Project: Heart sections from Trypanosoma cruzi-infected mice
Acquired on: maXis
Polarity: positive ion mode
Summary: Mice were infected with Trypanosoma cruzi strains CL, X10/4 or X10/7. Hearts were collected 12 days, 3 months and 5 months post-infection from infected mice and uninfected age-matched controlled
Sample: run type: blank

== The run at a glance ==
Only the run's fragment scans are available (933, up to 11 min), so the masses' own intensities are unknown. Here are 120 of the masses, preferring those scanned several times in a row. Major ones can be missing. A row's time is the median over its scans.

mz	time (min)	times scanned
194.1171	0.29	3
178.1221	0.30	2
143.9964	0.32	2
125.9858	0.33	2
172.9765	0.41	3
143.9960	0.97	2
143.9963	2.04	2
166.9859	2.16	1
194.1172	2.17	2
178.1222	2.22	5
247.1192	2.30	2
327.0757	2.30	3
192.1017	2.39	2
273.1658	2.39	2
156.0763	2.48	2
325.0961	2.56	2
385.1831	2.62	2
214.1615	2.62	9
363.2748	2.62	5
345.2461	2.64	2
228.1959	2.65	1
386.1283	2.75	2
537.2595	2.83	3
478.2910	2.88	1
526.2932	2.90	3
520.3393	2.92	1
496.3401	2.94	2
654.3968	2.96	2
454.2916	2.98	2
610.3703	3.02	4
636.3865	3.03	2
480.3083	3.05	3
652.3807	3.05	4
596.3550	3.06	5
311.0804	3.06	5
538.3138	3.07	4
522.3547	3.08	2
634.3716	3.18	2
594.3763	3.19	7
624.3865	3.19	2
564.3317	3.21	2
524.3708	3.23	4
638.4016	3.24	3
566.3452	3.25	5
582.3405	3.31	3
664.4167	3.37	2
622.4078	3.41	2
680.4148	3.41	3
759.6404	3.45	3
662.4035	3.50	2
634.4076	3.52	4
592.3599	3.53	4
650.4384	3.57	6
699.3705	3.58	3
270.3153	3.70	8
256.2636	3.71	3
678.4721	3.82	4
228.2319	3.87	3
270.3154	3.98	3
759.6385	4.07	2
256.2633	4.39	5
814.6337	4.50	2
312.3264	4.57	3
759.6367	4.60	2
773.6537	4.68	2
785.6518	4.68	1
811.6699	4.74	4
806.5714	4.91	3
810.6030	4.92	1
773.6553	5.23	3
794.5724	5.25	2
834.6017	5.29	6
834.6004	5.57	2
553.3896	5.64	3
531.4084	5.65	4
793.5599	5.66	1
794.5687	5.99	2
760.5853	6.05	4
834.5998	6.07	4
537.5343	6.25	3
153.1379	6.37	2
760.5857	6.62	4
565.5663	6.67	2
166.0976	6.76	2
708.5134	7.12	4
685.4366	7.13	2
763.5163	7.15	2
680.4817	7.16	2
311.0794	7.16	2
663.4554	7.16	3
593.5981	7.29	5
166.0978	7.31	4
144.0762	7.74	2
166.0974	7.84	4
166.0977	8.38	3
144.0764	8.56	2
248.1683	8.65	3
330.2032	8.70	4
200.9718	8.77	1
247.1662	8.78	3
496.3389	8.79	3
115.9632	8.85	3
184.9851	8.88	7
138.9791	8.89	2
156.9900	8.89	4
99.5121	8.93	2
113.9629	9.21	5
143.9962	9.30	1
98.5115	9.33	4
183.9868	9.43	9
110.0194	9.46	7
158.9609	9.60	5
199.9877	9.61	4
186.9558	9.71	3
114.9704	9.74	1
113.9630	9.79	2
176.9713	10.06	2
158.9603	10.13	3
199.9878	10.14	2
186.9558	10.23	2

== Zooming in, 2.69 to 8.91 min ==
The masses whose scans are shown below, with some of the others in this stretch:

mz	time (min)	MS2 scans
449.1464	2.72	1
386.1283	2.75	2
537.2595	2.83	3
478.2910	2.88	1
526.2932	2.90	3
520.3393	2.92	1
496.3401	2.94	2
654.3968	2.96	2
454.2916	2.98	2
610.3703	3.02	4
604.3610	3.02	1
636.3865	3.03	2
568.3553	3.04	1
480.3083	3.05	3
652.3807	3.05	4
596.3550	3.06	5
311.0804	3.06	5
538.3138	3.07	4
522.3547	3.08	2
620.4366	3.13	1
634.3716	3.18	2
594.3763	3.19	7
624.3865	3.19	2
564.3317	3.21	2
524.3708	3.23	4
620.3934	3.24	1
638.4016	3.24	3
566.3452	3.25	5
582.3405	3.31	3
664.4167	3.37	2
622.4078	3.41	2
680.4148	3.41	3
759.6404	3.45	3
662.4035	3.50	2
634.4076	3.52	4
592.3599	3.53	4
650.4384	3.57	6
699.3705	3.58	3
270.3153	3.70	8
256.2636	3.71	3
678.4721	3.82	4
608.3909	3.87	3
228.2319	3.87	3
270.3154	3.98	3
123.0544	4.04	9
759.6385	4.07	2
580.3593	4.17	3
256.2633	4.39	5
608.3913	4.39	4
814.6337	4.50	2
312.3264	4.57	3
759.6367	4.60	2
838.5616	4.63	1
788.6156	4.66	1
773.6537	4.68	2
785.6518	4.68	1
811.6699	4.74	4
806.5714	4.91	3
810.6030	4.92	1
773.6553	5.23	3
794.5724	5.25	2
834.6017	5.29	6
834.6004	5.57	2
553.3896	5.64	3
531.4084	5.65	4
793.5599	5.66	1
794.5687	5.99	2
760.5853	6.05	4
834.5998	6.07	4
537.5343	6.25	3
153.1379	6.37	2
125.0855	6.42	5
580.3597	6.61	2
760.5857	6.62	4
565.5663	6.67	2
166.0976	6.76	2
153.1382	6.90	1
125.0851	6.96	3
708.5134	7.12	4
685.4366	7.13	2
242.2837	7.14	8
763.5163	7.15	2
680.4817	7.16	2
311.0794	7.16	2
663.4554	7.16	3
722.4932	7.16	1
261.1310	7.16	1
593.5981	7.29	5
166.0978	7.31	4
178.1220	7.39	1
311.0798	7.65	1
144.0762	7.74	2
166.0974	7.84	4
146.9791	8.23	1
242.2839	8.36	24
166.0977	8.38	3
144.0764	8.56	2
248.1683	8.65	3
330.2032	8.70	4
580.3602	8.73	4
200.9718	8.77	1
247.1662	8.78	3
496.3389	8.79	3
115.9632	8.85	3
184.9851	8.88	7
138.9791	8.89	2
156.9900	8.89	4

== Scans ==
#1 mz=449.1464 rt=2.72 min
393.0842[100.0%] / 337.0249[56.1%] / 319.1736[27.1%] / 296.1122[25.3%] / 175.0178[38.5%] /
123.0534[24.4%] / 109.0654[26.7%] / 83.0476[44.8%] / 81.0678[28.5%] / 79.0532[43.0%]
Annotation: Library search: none. No formula scored well. Neutral losses: C4H8 to 393.0842.

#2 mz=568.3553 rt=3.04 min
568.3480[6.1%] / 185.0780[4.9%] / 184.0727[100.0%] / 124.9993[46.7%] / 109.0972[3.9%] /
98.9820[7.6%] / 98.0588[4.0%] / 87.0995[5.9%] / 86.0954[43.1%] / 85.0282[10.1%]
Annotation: C27H55NO9P+; most likely C27H54NO9P as [M+H]+. No structure assigned. Class: Glycerophospholipids. This scan alone may not settle the call.
Peaks: m/z 85.0282 C4H5O2+; m/z 86.0954 C5H12N+; m/z 98.0588 C5H8NO+; m/z 98.9820 H4O4P+

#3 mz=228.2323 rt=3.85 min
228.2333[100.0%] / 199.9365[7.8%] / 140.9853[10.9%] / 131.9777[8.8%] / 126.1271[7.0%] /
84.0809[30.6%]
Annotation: C14H30NO+; most likely C14H29NO as [M+H]+. No structure assigned.
Peaks: m/z 84.0809 C5H10N+ (loss of C9H20O); m/z 126.1271 C8H16N+ (loss of C6H14O); m/z 228.2333 C14H30NO+ (precursor)

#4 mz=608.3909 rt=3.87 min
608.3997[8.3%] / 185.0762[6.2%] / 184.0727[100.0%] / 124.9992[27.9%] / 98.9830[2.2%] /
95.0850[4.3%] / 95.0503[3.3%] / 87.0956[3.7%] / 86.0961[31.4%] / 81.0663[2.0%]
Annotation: A weak lead: PC 22:1;O, C30H58NO9P, [M+H]+.
Peaks: m/z 86.0961 C5H12N+; m/z 95.0850 C7H11+

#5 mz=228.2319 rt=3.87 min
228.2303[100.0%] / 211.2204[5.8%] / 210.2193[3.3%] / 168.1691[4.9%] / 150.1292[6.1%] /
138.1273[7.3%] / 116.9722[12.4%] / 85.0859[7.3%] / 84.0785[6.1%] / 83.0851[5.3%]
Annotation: The ion is C14H30NO+. This scan alone may not settle the call.

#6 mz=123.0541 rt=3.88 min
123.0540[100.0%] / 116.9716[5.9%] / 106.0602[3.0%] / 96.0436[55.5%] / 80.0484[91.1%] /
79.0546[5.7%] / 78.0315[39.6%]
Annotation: Likely Nicotinamide, NC(=O)c1cccnc1 (C6H6N2O, [M+H]+). Class: Pyridines and derivatives.
Candidates for C6H6N2O [M+H]+, with the chance of each: 0.89 Nicotinamide, NC(=O)c1cccnc1; 0.11 other
Peaks: m/z 78.0315 C5H4N+ (loss of CH3NO); m/z 80.0484 C5H6N+ (loss of HNCO); m/z 96.0436 C5H6NO+ (loss of HCN); m/z 123.0540 C6H7N2O+ (precursor)

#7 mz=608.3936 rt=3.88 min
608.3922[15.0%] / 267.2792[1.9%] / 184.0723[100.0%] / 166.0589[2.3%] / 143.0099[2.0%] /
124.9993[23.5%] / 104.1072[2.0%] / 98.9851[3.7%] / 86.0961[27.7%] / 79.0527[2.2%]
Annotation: A weak lead: PC 22:1;O, C30H58NO9P, [M+H]+.
Peaks: m/z 86.0961 C5H12N+; m/z 608.3922 C30H59NO9P+ (precursor)

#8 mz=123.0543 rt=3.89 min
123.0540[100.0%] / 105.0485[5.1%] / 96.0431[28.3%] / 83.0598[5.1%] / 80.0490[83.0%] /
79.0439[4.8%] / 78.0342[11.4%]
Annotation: Likely Nicotinamide, NC(=O)c1cccnc1 (C6H6N2O, [M+H]+). Class: Pyridines and derivatives.
Candidates for C6H6N2O [M+H]+, with the chance of each: 0.90 Nicotinamide, NC(=O)c1cccnc1; 0.10 other
Peaks: m/z 78.0342 C5H4N+ (loss of CH3NO); m/z 80.0490 C5H6N+ (loss of HNCO); m/z 96.0431 C5H6NO+ (loss of HCN); m/z 123.0540 C6H7N2O+ (precursor)

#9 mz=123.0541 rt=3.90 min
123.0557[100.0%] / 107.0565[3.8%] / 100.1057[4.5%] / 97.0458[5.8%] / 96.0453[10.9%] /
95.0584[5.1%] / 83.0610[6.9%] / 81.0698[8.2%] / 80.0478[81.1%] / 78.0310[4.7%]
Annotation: Likely Nicotinamide, NC(=O)c1cccnc1 (C6H6N2O, [M+H]+). Class: Pyridines and derivatives.
Candidates for C6H6N2O [M+H]+, with the chance of each: 0.86 Nicotinamide, NC(=O)c1cccnc1; 0.14 other
Peaks: m/z 80.0478 C5H6N+ (loss of HNCO); m/z 95.0584 C5H7N2+ (loss of CO); m/z 96.0453 C5H6NO+ (loss of HCN); m/z 123.0557 C6H7N2O+ (precursor)

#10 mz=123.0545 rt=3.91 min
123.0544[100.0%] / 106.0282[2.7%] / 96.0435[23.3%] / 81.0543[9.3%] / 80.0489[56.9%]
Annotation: Likely Nicotinamide, NC(=O)c1cccnc1 (C6H6N2O, [M+H]+). Class: Pyridines and derivatives.
Candidates for C6H6N2O [M+H]+, with the chance of each: 0.88 Nicotinamide, NC(=O)c1cccnc1; 0.12 other
Peaks: m/z 80.0489 C5H6N+ (loss of HNCO); m/z 96.0435 C5H6NO+ (loss of HCN); m/z 106.0282 C6H4NO+ (loss of NH3); m/z 123.0544 C6H7N2O+ (precursor)

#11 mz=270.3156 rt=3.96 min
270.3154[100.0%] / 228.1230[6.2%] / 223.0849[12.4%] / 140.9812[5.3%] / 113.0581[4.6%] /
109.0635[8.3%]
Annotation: Best ion formula, uncertain: C18H40N+.

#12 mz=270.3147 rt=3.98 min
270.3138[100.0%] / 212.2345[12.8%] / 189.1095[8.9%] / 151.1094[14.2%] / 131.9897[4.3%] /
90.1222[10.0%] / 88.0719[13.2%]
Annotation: Best ion formula, uncertain: C18H40N+.

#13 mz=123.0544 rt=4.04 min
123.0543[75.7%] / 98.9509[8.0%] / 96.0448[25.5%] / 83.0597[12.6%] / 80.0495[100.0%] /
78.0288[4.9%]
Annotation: Likely Nicotinamide, NC(=O)c1cccnc1 (C6H6N2O, [M+H]+). Class: Pyridines and derivatives.
Candidates for C6H6N2O [M+H]+, with the chance of each: 0.89 Nicotinamide, NC(=O)c1cccnc1; 0.06 Isonicotinamide, NC(=O)c1ccncc1; 0.05 other
Peaks: m/z 80.0495 C5H6N+ (loss of HNCO); m/z 96.0448 C5H6NO+ (loss of HCN); m/z 123.0543 C6H7N2O+ (precursor)

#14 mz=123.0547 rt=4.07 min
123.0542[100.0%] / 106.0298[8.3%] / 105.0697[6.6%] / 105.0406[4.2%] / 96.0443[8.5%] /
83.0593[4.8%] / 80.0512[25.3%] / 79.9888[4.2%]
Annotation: The ion is C6H7N2O+. This scan alone may not settle the call.

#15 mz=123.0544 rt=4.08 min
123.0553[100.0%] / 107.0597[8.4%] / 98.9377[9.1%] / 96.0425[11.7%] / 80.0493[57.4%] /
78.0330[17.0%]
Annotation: [M+H]+ of C6H6N2O; a weak lead is Nicotinamide, NC(=O)c1cccnc1 or something close to it. Class: Pyridines and derivatives.
Candidates for C6H6N2O [M+H]+, with the chance of each: 0.26 Nicotinamide, NC(=O)c1cccnc1; 0.04 Isonicotinamide, NC(=O)c1ccncc1; 0.70 other
Peaks: m/z 78.0330 C5H4N+ (loss of CH3NO); m/z 80.0493 C5H6N+ (loss of HNCO); m/z 96.0425 C5H6NO+ (loss of HCN); m/z 123.0553 C6H7N2O+ (precursor)

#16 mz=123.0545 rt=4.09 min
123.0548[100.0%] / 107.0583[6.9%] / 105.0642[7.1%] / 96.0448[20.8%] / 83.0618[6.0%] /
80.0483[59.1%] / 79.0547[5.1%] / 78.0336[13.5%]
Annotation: Likely Nicotinamide, NC(=O)c1cccnc1 (C6H6N2O, [M+H]+). Class: Pyridines and derivatives.
Candidates for C6H6N2O [M+H]+, with the chance of each: 0.87 Nicotinamide, NC(=O)c1cccnc1; 0.13 other
Peaks: m/z 78.0336 C5H4N+ (loss of CH3NO); m/z 80.0483 C5H6N+ (loss of HNCO); m/z 96.0448 C5H6NO+ (loss of HCN); m/z 123.0548 C6H7N2O+ (precursor)

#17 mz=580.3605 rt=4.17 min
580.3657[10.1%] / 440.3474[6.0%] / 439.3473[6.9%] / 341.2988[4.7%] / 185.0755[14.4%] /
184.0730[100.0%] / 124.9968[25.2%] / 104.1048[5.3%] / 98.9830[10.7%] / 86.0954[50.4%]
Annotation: Best ion formula, uncertain: C28H55NO9P+. Class: Glycerophospholipids.
Peaks: m/z 86.0954 C5H12N+; m/z 98.9830 H4O4P+; m/z 104.1048 C5H14NO+; m/z 439.3473 C23H52O5P+ (loss of C5H3NO4); m/z 440.3474 C22H51NO5P+ (loss of C6H4O4)

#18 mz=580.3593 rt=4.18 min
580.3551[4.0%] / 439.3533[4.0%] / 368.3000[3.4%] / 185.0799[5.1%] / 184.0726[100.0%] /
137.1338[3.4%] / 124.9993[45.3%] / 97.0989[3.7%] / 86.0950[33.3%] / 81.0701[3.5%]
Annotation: C28H55NO9P+; most likely C28H54NO9P as [M+H]+. No structure assigned. Class: Glycerophospholipids.
Peaks: m/z 86.0950 C5H12N+; m/z 185.0799 C9H13O4+; m/z 439.3533 C23H52O5P+ (loss of C5H3NO4); m/z 580.3551 C28H55NO9P+ (precursor)

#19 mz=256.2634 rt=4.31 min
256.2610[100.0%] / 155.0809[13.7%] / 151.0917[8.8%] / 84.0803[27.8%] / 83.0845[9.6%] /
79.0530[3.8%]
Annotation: C16H34NO+; most likely C16H33NO as [M+H]+. No structure assigned.
Candidates for C16H33NO [M+H]+, with the chance of each: 0.04 4-ethyl-2-methyl-1-piperidin-2-yloctan-2-ol, CCCCC(CC)CC(C)(O)CC1CCCCN1; 0.04 2-methyl-1-piperidin-2-yldecan-2-ol, CCCCCCCCC(C)(O)CC1CCCCN1; 0.03 CCCCCCCCCC1CC(O)CC(C)N1C (in silico); 0.89 other
Peaks: m/z 79.0530 C6H7+; m/z 83.0845 C6H11+ (loss of C10H23NO); m/z 84.0803 C5H10N+ (loss of C11H24O); m/z 256.2610 C16H34NO+ (precursor)

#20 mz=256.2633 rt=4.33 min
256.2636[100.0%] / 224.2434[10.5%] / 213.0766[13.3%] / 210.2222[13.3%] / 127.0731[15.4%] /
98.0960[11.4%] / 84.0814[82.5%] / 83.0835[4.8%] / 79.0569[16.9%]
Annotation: Best ion formula, uncertain: C16H34NO+.
Candidates for C16H33NO [M+H]+, with the chance of each: 0.11 1-dodecyl-1-oxidopyrrolidin-1-ium, CCCCCCCCCCCC[N+]1([O-])CCCC1; 0.04 12-pyrrolidin-1-yldodecan-1-ol, OCCCCCCCCCCCCN1CCCC1; 0.03 3-[4-(2-propylpentyl)piperidin-1-yl]propan-1-ol, CCCC(CCC)CC1CCN(CCCO)CC1; 0.82 other
Peaks: m/z 83.0835 C6H11+ (loss of C10H23NO); m/z 84.0814 C5H10N+ (loss of C11H24O); m/z 98.0960 C6H12N+ (loss of C10H22O); m/z 210.2222 C14H28N+ (loss of C2H6O); m/z 256.2636 C16H34NO+ (precursor)

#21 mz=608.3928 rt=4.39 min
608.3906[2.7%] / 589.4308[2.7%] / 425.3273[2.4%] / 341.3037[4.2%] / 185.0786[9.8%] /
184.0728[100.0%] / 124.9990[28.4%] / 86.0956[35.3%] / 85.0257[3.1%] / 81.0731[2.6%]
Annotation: A weak lead: PC 22:1;O, C30H58NO9P, [M+H]+.
Peaks: m/z 86.0956 C5H12N+; m/z 341.3037 C21H41O3+; m/z 608.3906 C30H59NO9P+ (precursor)

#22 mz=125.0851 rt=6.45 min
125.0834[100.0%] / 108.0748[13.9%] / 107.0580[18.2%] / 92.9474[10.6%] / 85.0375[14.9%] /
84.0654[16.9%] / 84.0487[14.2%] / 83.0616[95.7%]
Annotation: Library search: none. No formula scored well. Small ions: 83.0616 C4H7N2+.

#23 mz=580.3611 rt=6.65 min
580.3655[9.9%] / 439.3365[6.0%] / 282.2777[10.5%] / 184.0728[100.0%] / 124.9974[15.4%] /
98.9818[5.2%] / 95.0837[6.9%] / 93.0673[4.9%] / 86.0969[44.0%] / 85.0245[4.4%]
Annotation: Best ion formula, uncertain: C28H55NO9P+. Class: Glycerophospholipids. This scan alone may not settle the call.
Peaks: m/z 86.0969 C5H12N+; m/z 95.0837 C7H11+; m/z 98.9818 H4O4P+; m/z 282.2777 C18H36NO+; m/z 439.3365 C26H47O5+ (loss of C2H8NO4P)

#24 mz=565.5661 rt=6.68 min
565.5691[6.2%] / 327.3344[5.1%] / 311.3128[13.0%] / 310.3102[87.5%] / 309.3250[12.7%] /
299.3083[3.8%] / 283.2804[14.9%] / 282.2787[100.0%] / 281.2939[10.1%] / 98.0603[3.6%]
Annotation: Likely N-[2-(hexadecanoylamino)ethyl]octadecanamide, CCCCCCCCCCCCCCCCCC(=O)NCCNC(=O)CCCCCCCCCCCCCCC or a close isomer (C36H72N2O2, [M+H]+). Class: Fatty Acyls.
Peaks: m/z 281.2939 C18H37N2+; m/z 282.2787 C18H36NO+; m/z 309.3250 C20H41N2+; m/z 310.3102 C20H40NO+; m/z 327.3344 C20H43N2O+; m/z 565.5691 C36H73N2O2+ (precursor)

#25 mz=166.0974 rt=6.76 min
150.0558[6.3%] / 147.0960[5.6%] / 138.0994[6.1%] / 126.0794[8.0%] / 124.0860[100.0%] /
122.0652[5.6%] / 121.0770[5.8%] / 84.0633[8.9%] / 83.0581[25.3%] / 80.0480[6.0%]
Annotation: C8H12N3O+; most likely C8H11N3O as [M+H]+. No structure assigned. This scan alone may not settle the call.
Candidates for C8H11N3O [M+H]+, with the chance of each: 0.17 1-(4,6-dimethyl-1,3,5-triazin-2-yl)propan-2-one, CC(=O)Cc1nc(C)nc(C)n1; 0.09 CC(=O)Nc1cnc(C)nc1C (in silico); 0.74 other
Peaks: m/z 80.0480 C5H6N+ (loss of C3H6N2O); m/z 83.0581 C4H7N2+ (loss of C4H5NO); m/z 121.0770 C7H9N2+ (loss of CH3NO); m/z 124.0860 C6H10N3+ (loss of C2H2O)

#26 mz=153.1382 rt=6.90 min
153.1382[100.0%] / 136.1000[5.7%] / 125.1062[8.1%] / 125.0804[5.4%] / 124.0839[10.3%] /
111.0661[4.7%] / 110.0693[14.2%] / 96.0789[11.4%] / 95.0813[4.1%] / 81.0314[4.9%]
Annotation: Best ion formula, uncertain: C9H17N2+.

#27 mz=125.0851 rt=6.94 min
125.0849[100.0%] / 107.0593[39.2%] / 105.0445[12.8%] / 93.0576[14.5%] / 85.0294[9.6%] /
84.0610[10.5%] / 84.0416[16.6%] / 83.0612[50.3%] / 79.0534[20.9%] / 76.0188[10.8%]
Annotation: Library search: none. No formula scored well. Neutral losses: CH4O to 93.0576.

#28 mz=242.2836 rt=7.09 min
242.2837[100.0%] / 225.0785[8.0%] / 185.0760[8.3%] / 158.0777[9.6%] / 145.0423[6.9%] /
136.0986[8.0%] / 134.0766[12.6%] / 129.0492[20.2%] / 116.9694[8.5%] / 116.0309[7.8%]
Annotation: Best ion formula, uncertain: C16H36N+.

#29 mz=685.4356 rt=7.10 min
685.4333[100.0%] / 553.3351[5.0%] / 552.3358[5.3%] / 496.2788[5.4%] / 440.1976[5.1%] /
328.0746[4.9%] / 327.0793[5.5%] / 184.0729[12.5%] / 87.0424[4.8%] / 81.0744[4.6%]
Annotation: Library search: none. No formula scored well. Small ions: 87.0424 C4H7O2+.

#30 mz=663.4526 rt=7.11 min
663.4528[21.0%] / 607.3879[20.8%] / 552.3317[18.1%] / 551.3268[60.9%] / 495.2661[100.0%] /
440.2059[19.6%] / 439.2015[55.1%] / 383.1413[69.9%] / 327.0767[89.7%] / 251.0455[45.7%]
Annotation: Formula C42H63O4P, ion [M+H]+. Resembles Tris(2,4-di-tert-butylphenyl)phosphate (CC(C)(C)c1ccc(OP(=O)(Oc2ccc(C(C)(C)C)cc2C(C)(C)C)Oc2ccc(C(C)(C)C)cc2C(C)(C)C)c(C(C)(C)C)c1) but not peak for peak; possibly an isomer. Class: Organic phosphoric acids and derivatives.
Peaks: m/z 383.1413 C22H24O4P+; m/z 439.2015 C26H32O4P+; m/z 495.2661 C30H40O4P+ (loss of C12H24); m/z 551.3268 C34H48O4P+ (loss of C8H16); m/z 607.3879 C38H56O4P+ (loss of C4H8); m/z 663.4528 C42H64O4P+ (precursor)

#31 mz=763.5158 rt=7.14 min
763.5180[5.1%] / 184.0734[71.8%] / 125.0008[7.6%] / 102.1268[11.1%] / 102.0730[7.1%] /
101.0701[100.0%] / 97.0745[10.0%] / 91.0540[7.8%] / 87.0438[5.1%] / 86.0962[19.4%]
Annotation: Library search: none. No formula scored well. Small ions: 102.1268 C6H16N+, 101.0701 C4H9N2O+, 87.0438 C4H7O2+, 86.0962 C5H12N+.

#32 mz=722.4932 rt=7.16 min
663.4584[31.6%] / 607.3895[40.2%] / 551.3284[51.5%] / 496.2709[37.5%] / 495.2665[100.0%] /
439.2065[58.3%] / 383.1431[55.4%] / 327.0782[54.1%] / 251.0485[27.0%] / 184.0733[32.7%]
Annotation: Best ion formula, uncertain: C37H73NO10P+. This scan alone may not settle the call.
Candidates for C37H72NO10P [M+H]+, with the chance of each: 0.13 CCCCCCCCCCCCCCCCCC(=O)OCC(COP(=O)([O-])OCC[N+](C)(C)C)OC(=O)CCCCCCCCC(=O)OC; 0.87 other
Peaks: m/z 439.2065 C19H36O9P+; m/z 495.2665 C23H44O9P+; m/z 551.3284 C27H52O9P+ (loss of C10H21NO); m/z 607.3895 C31H60O9P+ (loss of C6H13NO); m/z 663.4584 C35H68O9P+ (loss of C2H5NO)

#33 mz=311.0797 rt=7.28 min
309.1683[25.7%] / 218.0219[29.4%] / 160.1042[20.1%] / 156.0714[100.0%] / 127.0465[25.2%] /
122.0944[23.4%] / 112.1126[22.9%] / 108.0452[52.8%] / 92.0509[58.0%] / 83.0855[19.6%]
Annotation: Tentatively Sulfadimethoxine, COc1cc(NS(=O)(=O)c2ccc(N)cc2)nc(OC)n1 (C12H14N4O4S, [M+H]+). Class: Benzene and substituted derivatives.
Candidates for C12H14N4O4S [M+H]+, with the chance of each: 0.61 Sulfadimethoxine, COc1cc(NS(=O)(=O)c2ccc(N)cc2)nc(OC)n1; 0.08 Sulfadoxine, COc1ncnc(NS(=O)(=O)c2ccc(N)cc2)c1OC; 0.05 sulphamoprine, COc1cc(OC)nc(NS(=O)(=O)c2ccc(N)cc2)n1; 0.26 other
Peaks: m/z 83.0855 C6H11+; m/z 92.0509 C3H10NS+; m/z 108.0452 C6H6NO+; m/z 122.0944 C8H12N+ (loss of C4H3N3O4S); m/z 218.0219 C6H8N3O4S+ (loss of C6H7N)

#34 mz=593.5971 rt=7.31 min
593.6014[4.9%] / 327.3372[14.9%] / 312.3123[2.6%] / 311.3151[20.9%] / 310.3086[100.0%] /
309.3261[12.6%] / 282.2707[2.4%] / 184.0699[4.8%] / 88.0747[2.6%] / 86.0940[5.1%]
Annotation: Likely CCCCCCCCCCCCCCCCCC(=O)NCCNC(=O)CCCCCCCCCCCCCCCCC or a close isomer (C38H76N2O2, [M+H]+). Class: Fatty Acyls.
Peaks: m/z 309.3261 C20H41N2+; m/z 310.3086 C20H40NO+; m/z 327.3372 C20H43N2O+; m/z 593.6014 C38H77N2O2+ (precursor)

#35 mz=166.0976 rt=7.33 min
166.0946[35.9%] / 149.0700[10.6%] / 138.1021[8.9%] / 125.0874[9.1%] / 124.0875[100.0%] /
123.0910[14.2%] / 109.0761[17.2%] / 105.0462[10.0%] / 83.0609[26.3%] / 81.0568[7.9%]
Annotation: C8H12N3O+; most likely C8H11N3O as [M+H]+. No structure assigned.

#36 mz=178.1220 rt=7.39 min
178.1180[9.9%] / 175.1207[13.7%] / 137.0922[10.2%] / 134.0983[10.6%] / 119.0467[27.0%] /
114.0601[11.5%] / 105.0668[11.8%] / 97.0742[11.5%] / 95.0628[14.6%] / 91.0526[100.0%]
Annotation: The ion is C11H16NO+. This scan alone may not settle the call.
Peaks: m/z 91.0526 C7H7+ (loss of C4H9NO); m/z 119.0467 C8H7O+ (loss of C3H9N)

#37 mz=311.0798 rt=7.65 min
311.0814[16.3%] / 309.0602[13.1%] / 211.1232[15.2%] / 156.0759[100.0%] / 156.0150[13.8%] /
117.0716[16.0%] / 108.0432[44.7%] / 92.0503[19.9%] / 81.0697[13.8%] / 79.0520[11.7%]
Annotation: Tentatively Sulfadimethoxine, COc1cc(NS(=O)(=O)c2ccc(N)cc2)nc(OC)n1 (C12H14N4O4S, [M+H]+). Class: Benzene and substituted derivatives.
Candidates for C12H14N4O4S [M+H]+, with the chance of each: 0.56 Sulfadimethoxine, COc1cc(NS(=O)(=O)c2ccc(N)cc2)nc(OC)n1; 0.05 Sulfadoxine, COc1ncnc(NS(=O)(=O)c2ccc(N)cc2)c1OC; 0.03 Nc1ccc(S(=O)(=O)Nc2ccn(CCO)c(=O)n2)cc1 (in silico); 0.36 other
Peaks: m/z 79.0520 C6H7+; m/z 81.0697 C6H9+; m/z 92.0503 C6H6N+; m/z 108.0432 C6H6NO+; m/z 156.0759 C6H10N3O2+ (loss of C6H5NO2S); m/z 311.0814 C12H15N4O4S+ (precursor)

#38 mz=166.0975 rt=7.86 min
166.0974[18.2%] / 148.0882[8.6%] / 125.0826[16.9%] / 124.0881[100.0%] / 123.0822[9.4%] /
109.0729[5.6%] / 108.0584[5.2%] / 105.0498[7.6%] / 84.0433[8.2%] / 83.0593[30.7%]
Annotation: The ion is C8H12N3O+. This scan alone may not settle the call.

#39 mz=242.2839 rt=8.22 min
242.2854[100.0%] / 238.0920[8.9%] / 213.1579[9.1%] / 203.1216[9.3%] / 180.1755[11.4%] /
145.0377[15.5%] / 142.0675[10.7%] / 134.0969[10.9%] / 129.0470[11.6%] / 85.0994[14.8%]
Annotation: Best ion formula, uncertain: C16H36N+.

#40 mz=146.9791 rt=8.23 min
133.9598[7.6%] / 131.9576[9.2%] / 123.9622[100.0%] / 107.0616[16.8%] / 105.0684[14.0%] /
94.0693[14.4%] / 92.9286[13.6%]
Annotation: Likely inorganic or metal-containing ion. This scan alone may not settle the call.

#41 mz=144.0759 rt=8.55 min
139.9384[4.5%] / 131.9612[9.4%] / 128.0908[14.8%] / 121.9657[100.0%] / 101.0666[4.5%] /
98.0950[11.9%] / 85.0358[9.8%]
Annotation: Best ion formula, uncertain: C5H10N3O2+. This scan alone may not settle the call. Some main peaks are unassigned, so the spectrum may be mixed.

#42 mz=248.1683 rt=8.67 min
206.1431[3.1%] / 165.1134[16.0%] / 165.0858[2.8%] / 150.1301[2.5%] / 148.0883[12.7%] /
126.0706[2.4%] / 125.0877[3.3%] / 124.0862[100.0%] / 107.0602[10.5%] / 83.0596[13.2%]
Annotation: The ion is C12H19N6+. What was isolated is the M+1 isotope of that ion.

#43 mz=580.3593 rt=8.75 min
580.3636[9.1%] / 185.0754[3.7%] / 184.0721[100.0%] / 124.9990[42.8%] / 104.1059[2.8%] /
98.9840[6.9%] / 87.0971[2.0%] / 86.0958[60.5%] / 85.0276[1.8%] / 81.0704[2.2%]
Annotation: C28H55NO9P+; most likely C28H54NO9P as [M+H]+. No structure assigned. Class: Glycerophospholipids.
Peaks: m/z 86.0958 C5H12N+; m/z 98.9840 H4O4P+; m/z 580.3636 C28H55NO9P+ (precursor)

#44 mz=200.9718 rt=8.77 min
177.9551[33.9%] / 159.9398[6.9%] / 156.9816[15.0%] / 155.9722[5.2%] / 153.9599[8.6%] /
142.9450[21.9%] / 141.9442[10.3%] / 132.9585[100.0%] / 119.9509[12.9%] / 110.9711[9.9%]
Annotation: Likely inorganic or metal-containing ion.

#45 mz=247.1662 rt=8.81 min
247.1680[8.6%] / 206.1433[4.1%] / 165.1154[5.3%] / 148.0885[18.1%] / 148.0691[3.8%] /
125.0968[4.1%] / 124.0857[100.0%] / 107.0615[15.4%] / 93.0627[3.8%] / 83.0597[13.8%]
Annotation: The ion is C12H19N6+. This scan alone may not settle the call.
Peaks: m/z 83.0597 C4H7N2+ (loss of C8H12N4); m/z 107.0615 C6H7N2+ (loss of C6H12N4); m/z 124.0857 C6H10N3+ (loss of C6H9N3); m/z 247.1680 C12H19N6+ (precursor)

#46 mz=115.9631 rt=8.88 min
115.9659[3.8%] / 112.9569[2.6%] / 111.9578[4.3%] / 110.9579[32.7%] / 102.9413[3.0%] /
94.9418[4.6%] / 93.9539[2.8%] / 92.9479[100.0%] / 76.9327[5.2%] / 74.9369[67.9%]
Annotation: Likely inorganic or metal-containing ion.

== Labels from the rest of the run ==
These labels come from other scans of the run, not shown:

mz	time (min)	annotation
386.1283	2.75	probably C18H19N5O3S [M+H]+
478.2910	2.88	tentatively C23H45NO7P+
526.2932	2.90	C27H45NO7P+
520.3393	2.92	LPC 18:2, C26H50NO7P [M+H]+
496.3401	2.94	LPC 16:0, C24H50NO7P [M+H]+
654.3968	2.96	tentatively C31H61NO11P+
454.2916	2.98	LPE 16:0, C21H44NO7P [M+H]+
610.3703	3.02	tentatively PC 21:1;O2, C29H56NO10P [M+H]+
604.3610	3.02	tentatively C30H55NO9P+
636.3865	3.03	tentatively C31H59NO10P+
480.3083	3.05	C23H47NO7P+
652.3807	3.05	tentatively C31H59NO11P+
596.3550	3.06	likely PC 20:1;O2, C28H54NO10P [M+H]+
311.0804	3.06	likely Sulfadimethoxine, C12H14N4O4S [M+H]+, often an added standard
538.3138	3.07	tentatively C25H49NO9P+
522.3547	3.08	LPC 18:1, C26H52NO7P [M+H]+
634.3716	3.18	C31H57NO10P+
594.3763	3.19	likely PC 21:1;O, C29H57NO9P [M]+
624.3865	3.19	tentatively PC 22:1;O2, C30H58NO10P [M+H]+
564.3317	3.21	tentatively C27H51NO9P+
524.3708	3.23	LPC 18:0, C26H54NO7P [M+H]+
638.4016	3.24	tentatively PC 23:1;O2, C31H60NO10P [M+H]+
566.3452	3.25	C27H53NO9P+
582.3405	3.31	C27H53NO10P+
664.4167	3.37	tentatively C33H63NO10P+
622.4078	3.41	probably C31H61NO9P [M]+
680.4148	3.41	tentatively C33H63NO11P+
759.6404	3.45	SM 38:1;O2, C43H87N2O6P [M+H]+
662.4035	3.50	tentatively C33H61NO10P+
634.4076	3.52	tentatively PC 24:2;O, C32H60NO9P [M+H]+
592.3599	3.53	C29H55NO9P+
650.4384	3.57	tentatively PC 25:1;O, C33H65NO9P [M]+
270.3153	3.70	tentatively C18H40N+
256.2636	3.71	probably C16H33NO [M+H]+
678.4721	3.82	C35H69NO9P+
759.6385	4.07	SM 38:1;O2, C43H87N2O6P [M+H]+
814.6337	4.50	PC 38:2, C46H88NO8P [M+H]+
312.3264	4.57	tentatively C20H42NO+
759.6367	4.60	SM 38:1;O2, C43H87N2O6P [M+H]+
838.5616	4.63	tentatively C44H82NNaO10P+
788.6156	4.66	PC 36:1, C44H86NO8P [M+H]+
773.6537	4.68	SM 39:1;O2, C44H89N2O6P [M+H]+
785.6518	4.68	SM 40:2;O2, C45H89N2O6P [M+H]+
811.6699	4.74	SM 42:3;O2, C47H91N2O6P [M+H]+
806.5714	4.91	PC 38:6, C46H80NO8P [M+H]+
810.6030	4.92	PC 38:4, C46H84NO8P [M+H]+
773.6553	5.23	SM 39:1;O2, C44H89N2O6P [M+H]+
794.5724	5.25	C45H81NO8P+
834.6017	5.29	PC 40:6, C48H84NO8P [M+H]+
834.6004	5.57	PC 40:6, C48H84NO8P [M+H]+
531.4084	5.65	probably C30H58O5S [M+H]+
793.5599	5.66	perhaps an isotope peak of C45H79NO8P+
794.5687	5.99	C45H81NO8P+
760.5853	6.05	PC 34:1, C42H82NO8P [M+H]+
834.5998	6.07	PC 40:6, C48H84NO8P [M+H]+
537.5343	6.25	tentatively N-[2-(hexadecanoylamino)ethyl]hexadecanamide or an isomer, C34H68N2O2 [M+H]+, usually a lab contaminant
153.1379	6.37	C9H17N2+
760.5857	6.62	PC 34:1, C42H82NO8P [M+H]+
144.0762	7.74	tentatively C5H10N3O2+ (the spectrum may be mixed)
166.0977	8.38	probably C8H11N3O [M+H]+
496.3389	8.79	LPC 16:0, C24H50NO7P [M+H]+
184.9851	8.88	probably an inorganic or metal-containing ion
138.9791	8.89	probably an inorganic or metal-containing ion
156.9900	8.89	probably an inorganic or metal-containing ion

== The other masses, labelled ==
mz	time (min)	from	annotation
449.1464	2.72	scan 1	not assigned
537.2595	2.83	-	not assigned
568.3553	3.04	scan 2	probably C27H54NO9P [M+H]+
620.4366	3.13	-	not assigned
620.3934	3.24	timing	probably [M+H-H2O]+ of the molecule that gives 638.4016 (tentatively PC 23:1;O2)
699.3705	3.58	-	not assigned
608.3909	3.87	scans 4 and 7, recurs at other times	tentatively PC 22:1;O, C30H58NO9P [M+H]+ (perhaps background, or a peak's tail)
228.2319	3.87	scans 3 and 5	probably C14H29NO [M+H]+
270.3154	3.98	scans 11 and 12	tentatively C18H40N+
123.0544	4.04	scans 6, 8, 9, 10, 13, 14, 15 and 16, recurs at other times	likely Nicotinamide, C6H6N2O [M+H]+ (perhaps background, or a peak's tail)
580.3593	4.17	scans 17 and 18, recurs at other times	probably C28H54NO9P [M+H]+ (perhaps background, or a peak's tail)
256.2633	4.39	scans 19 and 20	probably C16H33NO [M+H]+
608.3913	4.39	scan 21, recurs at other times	tentatively PC 22:1;O, C30H58NO9P [M+H]+ (perhaps background, or a peak's tail)
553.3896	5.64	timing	probably [M+Na]+ of the molecule that gives 531.4084 (C30H58O5S)
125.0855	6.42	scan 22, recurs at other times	not assigned (perhaps background, or a peak's tail)
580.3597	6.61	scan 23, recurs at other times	tentatively C28H55NO9P+ (perhaps background, or a peak's tail)
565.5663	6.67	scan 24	likely N-[2-(hexadecanoylamino)ethyl]octadecanamide or an isomer, C36H72N2O2 [M+H]+, usually a lab contaminant
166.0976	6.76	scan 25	probably C8H11N3O [M+H]+
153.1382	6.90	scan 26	tentatively C9H17N2+
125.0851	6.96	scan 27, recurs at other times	not assigned (perhaps background, or a peak's tail)
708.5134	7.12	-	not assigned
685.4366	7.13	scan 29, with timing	probably [M+Na]+ of the molecule that gives 663.4554 (tentatively Tris(2,4-di-tert-butylphenyl)phosphate or an isomer), usually a lab contaminant
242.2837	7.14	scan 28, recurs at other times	tentatively C16H36N+ (perhaps background, or a peak's tail)
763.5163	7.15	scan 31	not assigned
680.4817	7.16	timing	probably [M+NH4]+ of the molecule that gives 663.4554 (tentatively Tris(2,4-di-tert-butylphenyl)phosphate or an isomer), usually a lab contaminant
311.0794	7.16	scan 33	tentatively Sulfadimethoxine, C12H14N4O4S [M+H]+, often an added standard
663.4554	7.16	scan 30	tentatively Tris(2,4-di-tert-butylphenyl)phosphate or an isomer, C42H63O4P [M+H]+, usually a lab contaminant
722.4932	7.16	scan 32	tentatively C37H73NO10P+
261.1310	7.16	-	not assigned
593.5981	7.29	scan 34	likely CCCCCCCCCCCCCCCCCC(=O)NCCNC(=O)CCCCCCCCCCCCCCCCC or an isomer, C38H76N2O2 [M+H]+, usually a lab contaminant
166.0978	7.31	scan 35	probably C8H11N3O [M+H]+
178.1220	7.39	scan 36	probably C11H16NO+
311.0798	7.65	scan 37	tentatively Sulfadimethoxine, C12H14N4O4S [M+H]+, often an added standard
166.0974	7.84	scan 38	probably C8H12N3O+
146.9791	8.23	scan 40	probably an inorganic or metal-containing ion
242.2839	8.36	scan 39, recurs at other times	tentatively C16H36N+ (perhaps background, or a peak's tail)
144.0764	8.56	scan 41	tentatively C5H10N3O2+ (the spectrum may be mixed)
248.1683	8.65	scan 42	perhaps an isotope peak of C12H19N6+
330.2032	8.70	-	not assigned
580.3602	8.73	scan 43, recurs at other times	probably C28H54NO9P [M+H]+ (perhaps background, or a peak's tail)
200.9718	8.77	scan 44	probably an inorganic or metal-containing ion
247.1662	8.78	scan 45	probably C12H19N6+
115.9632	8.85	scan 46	probably an inorganic or metal-containing ion

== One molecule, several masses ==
- At 3.24 min, 2 masses probably come from one molecule, tentatively PC 23:1;O2 (C31H60NO10P): 638.4016 [M+H]+ and 620.3934 [M+H-H2O]+.
- At 5.65 min, 2 masses probably come from one molecule, C30H58O5S: 531.4084 [M+H]+ and 553.3896 [M+Na]+.
- At 7.16 min, 3 masses probably come from one molecule, tentatively Tris(2,4-di-tert-butylphenyl)phosphate or an isomer (C42H63O4P), usually a lab contaminant: 663.4554 [M+H]+, 685.4366 [M+Na]+ and 680.4817 [M+NH4]+.